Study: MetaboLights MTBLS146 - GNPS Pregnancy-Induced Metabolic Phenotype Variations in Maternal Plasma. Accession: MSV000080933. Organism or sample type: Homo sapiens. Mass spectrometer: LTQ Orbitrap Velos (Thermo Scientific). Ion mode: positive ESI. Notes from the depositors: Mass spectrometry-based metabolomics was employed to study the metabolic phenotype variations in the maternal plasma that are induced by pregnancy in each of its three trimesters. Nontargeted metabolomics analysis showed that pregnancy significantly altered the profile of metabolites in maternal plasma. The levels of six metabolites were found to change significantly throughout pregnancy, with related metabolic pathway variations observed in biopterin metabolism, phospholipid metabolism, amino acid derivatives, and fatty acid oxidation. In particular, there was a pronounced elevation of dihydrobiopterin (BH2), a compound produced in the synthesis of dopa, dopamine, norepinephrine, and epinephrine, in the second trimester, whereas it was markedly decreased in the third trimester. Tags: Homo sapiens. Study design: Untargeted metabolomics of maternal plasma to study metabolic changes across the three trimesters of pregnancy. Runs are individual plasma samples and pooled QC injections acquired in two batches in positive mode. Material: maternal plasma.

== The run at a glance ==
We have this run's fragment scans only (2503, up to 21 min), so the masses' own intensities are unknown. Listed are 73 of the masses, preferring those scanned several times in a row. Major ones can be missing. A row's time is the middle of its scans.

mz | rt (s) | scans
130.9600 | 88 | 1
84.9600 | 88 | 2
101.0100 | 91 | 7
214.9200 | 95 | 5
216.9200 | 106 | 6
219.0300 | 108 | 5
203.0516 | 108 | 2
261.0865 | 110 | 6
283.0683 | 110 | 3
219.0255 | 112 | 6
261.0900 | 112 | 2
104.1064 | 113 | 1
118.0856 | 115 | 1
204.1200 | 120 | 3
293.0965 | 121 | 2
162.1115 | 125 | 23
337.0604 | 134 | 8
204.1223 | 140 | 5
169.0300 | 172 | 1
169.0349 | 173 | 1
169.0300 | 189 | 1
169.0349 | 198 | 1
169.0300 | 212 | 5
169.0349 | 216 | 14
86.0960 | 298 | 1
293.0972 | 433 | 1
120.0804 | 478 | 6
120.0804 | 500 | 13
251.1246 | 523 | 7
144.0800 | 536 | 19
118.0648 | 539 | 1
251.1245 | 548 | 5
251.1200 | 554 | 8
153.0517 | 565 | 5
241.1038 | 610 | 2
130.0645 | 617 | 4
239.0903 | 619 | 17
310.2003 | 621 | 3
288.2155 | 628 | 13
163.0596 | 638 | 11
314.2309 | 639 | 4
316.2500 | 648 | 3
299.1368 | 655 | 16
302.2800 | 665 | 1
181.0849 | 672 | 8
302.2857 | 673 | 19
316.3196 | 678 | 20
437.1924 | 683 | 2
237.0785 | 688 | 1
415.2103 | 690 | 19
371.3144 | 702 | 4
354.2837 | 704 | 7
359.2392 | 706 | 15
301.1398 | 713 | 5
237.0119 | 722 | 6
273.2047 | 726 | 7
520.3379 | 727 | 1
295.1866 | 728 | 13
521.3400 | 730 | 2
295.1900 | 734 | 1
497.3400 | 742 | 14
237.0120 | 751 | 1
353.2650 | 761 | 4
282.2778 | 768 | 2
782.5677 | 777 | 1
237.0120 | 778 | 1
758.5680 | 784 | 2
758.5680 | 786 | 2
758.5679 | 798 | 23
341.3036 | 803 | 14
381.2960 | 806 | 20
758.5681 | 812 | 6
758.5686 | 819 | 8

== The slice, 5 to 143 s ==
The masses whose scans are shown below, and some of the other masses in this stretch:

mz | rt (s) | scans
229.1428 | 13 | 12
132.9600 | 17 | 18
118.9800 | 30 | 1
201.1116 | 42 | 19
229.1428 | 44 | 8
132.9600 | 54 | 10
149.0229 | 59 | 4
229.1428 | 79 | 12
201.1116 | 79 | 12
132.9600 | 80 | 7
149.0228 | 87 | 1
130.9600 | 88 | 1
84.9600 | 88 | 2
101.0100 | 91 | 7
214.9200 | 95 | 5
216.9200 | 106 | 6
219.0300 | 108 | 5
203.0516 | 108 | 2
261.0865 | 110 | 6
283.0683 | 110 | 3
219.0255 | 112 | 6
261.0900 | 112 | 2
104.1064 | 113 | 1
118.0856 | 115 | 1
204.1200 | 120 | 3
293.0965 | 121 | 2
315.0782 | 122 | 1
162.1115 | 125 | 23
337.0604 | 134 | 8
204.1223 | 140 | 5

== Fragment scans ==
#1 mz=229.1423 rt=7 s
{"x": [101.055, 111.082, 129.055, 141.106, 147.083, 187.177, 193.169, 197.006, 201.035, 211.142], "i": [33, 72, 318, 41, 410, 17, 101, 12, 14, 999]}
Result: Best ion formula, uncertain: C12H21O4+. This scan alone may not settle the call. Some main peaks are unassigned, so the spectrum may be mixed.

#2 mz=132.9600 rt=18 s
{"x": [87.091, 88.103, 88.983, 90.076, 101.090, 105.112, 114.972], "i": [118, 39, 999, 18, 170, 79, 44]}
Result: Likely inorganic or metal-containing ion. This scan alone may not settle the call.

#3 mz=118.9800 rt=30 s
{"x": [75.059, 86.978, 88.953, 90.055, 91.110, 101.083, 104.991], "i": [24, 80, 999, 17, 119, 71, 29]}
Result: Likely inorganic or metal-containing ion.

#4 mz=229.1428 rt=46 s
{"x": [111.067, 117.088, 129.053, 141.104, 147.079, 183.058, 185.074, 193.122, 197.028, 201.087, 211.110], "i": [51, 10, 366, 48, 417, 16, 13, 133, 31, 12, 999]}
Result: Best ion formula, uncertain: C12H21O4+. This scan alone may not settle the call. Some main peaks are unassigned, so the spectrum may be mixed.

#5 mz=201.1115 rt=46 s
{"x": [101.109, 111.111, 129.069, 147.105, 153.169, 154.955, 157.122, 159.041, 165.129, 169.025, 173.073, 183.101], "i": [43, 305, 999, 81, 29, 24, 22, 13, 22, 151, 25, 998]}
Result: Best ion formula, uncertain: C10H17O4+. This scan alone may not settle the call.
Assigned peaks:
  m/z 129.069 C10H9+
  m/z 183.101 C10H15O3+

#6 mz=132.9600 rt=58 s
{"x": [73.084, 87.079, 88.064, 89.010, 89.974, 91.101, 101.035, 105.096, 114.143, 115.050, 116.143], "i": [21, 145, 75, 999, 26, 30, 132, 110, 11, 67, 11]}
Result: Likely inorganic or metal-containing ion. This scan alone may not settle the call.

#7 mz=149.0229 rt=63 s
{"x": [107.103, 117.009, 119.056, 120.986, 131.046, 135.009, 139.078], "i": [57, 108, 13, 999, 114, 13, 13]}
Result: Best ion formula, uncertain: C8H5O3+. This scan alone may not settle the call. Some main peaks are unassigned, so the spectrum may be mixed.

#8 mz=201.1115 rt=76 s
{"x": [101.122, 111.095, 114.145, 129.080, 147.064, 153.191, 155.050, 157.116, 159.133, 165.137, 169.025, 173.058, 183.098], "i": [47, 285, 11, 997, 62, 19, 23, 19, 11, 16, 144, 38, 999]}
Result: Best ion formula, uncertain: C10H17O4+. This scan alone may not settle the call. Some main peaks are unassigned, so the spectrum may be mixed.

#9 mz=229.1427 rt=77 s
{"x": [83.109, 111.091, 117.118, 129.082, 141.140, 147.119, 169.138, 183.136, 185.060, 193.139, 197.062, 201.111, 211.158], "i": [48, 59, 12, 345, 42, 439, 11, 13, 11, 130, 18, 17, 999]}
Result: Best ion formula, uncertain: C12H21O4+. This scan alone may not settle the call. Some main peaks are unassigned, so the spectrum may be mixed.

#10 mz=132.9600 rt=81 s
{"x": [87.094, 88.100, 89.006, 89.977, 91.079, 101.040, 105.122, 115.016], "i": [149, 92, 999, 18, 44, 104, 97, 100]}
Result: Likely inorganic or metal-containing ion. This scan alone may not settle the call.

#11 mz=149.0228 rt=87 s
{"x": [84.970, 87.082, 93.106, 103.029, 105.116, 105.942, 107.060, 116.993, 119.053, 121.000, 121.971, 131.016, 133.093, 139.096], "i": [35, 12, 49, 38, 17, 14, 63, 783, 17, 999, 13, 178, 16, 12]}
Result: Best ion formula, uncertain: C8H5O3+. This scan alone may not settle the call. Some main peaks are unassigned, so the spectrum may be mixed.

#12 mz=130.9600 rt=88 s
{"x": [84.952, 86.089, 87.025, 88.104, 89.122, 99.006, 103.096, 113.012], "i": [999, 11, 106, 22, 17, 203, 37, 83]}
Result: Likely inorganic or metal-containing ion. This scan alone may not settle the call.

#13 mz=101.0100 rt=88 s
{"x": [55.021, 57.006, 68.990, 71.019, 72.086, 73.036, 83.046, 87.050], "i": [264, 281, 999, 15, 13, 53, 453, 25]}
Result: Likely inorganic or metal-containing ion. This scan alone may not settle the call.

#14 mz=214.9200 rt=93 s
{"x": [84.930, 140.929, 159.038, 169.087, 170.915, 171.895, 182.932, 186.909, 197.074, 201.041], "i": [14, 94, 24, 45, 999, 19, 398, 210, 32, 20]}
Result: Likely inorganic or metal-containing ion. This scan alone may not settle the call.

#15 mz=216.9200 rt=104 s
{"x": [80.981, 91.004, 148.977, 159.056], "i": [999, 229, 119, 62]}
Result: Likely inorganic or metal-containing ion. This scan alone may not settle the call.

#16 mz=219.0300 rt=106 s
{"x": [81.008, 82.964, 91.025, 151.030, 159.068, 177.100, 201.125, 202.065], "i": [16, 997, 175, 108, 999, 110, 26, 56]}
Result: Likely inorganic or metal-containing ion. This scan alone may not settle the call.

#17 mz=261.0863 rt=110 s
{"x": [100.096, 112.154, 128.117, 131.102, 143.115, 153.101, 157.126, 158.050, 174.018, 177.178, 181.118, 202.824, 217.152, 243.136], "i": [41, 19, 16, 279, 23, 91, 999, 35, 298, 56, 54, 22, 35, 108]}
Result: The ion is C8H18N2NaO4S+. This scan alone may not settle the call. Some main peaks are unassigned, so the spectrum may be mixed.

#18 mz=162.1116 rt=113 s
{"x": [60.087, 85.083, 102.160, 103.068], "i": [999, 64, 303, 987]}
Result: Best ion formula, uncertain: C7H16NO3+. Some main peaks are unassigned, so the spectrum may be mixed.

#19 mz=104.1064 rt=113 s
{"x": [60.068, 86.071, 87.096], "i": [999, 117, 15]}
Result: Best ion formula, uncertain: C5H14NO+. Some main peaks are unassigned, so the spectrum may be mixed.

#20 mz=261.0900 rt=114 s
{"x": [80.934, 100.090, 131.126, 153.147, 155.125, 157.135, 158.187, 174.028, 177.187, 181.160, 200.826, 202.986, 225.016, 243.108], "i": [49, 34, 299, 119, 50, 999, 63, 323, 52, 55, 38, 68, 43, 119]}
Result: [M+Na]+ of C8H18N2O4S, probably 4-(2-Hydroxyethyl)-1-piperazineethanesulfonic acid, O=S(=O)(O)CCN1CCN(CCO)CC1. This scan alone may not settle the call.
Assigned peaks:
  m/z 157.135 C8H17N2O+
Possible structures for C8H18N2O4S [M+Na]+ (probability):
  4-(2-Hydroxyethyl)-1-piperazineethanesulfonic acid, O=S(=O)(O)CCN1CCN(CCO)CC1 0.84
  not listed 0.16

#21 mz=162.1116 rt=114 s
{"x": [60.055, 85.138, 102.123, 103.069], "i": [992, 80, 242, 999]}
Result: Best ion formula, uncertain: C7H16NO3+. This scan alone may not settle the call. Some main peaks are unassigned, so the spectrum may be mixed.

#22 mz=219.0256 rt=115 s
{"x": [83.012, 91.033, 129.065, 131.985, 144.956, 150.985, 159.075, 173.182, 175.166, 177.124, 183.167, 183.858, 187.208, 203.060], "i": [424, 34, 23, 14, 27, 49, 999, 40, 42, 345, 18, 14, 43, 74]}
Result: Likely inorganic or metal-containing ion. This scan alone may not settle the call.

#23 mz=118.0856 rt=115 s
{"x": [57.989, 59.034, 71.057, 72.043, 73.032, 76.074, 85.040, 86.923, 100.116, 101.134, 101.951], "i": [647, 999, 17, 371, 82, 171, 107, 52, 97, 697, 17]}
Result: Best ion formula, uncertain: C5H12NO2+. This scan alone may not settle the call. Some main peaks are unassigned, so the spectrum may be mixed.

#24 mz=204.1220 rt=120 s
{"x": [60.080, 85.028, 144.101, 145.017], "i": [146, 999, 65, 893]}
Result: Best ion formula, uncertain: C9H18NO4+. This scan alone may not settle the call.
Assigned peaks:
  m/z 60.080 C3H10N+
  m/z 85.028 C4H5O2+
  m/z 144.101 C7H14NO2+

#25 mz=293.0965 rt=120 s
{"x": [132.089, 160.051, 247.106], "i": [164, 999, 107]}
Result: The ion is C10H17N2O8+. This scan alone may not settle the call.

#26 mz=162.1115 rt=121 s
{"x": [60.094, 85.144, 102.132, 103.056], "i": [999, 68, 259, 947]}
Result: Best ion formula, uncertain: C7H16NO3+. This scan alone may not settle the call. Some main peaks are unassigned, so the spectrum may be mixed.

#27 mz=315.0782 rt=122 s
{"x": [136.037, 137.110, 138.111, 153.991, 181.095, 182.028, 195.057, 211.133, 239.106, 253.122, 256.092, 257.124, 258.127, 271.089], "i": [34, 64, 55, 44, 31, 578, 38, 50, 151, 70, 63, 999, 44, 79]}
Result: Best ion formula, uncertain: C10H16N2NaO8+. This scan alone may not settle the call. Some main peaks are unassigned, so the spectrum may be mixed.

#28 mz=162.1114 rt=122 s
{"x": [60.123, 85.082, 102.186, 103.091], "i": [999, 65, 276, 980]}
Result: Best ion formula, uncertain: C7H16NO3+. This scan alone may not settle the call. Some main peaks are unassigned, so the spectrum may be mixed.

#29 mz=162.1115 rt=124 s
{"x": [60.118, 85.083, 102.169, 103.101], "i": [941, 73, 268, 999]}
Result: Best ion formula, uncertain: C7H16NO3+. This scan alone may not settle the call. Some main peaks are unassigned, so the spectrum may be mixed.

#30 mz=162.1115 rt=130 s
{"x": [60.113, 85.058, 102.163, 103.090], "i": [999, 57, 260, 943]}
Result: Best ion formula, uncertain: C7H16NO3+. This scan alone may not settle the call. Some main peaks are unassigned, so the spectrum may be mixed.

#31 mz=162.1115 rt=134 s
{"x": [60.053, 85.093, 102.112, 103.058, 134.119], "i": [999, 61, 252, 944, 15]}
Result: Best ion formula, uncertain: C7H16NO3+. This scan alone may not settle the call. Some main peaks are unassigned, so the spectrum may be mixed.

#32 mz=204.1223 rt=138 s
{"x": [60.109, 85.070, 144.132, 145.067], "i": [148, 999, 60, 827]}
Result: The ion is C9H18NO4+. This scan alone may not settle the call. Some main peaks are unassigned, so the spectrum may be mixed.

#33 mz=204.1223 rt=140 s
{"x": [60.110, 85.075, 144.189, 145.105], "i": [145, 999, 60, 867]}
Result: The ion is C9H18NO4+. This scan alone may not settle the call. Some main peaks are unassigned, so the spectrum may be mixed.

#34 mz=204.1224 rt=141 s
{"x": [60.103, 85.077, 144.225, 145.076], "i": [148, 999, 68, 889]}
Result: The ion is C9H18NO4+. This scan alone may not settle the call. Some main peaks are unassigned, so the spectrum may be mixed.

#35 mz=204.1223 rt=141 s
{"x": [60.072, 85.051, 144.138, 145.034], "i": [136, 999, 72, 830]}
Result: Best ion formula, uncertain: C9H18NO4+. This scan alone may not settle the call.

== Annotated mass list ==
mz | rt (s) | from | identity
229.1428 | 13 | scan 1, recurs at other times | tentatively C12H21O4+ (the spectrum may be mixed) (perhaps background, or a peak's tail)
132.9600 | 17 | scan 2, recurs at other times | probably an inorganic or metal-containing ion (perhaps background, or a peak's tail)
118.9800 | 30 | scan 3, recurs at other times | probably an inorganic or metal-containing ion (perhaps background, or a peak's tail)
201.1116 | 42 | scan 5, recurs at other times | tentatively C10H17O4+ (perhaps background, or a peak's tail)
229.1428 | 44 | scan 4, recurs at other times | tentatively C12H21O4+ (the spectrum may be mixed) (perhaps background, or a peak's tail)
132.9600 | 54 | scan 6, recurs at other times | probably an inorganic or metal-containing ion (perhaps background, or a peak's tail)
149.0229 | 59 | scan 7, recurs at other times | tentatively C8H5O3+ (the spectrum may be mixed) (perhaps background, or a peak's tail)
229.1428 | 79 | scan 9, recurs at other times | tentatively C12H21O4+ (the spectrum may be mixed) (perhaps background, or a peak's tail)
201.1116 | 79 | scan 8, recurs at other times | tentatively C10H17O4+ (the spectrum may be mixed) (perhaps background, or a peak's tail)
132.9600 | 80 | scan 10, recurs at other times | probably an inorganic or metal-containing ion (perhaps background, or a peak's tail)
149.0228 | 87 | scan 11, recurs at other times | tentatively C8H5O3+ (the spectrum may be mixed) (perhaps background, or a peak's tail)
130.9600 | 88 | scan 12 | probably an inorganic or metal-containing ion
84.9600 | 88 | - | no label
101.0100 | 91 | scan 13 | probably an inorganic or metal-containing ion
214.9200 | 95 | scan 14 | probably an inorganic or metal-containing ion
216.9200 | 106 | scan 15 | probably an inorganic or metal-containing ion
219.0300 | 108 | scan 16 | probably an inorganic or metal-containing ion
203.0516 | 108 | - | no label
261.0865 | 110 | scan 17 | probably C8H18N2NaO4S+ (the spectrum may be mixed)
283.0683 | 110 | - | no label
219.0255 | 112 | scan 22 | probably an inorganic or metal-containing ion
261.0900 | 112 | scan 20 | likely 4-(2-Hydroxyethyl)-1-piperazineethanesulfonic acid, C8H18N2O4S [M+Na]+, usually a lab contaminant
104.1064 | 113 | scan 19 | tentatively C5H14NO+ (the spectrum may be mixed)
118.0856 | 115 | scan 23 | tentatively C5H12NO2+ (the spectrum may be mixed)
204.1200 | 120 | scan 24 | tentatively C9H18NO4+
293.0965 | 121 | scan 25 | probably C10H17N2O8+
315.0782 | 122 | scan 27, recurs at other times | tentatively C10H16N2NaO8+ (the spectrum may be mixed) (perhaps background, or a peak's tail)
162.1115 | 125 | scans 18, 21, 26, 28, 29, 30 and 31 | tentatively C7H16NO3+ (the spectrum may be mixed)
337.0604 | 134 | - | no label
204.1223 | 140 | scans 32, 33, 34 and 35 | probably C9H18NO4+ (the spectrum may be mixed)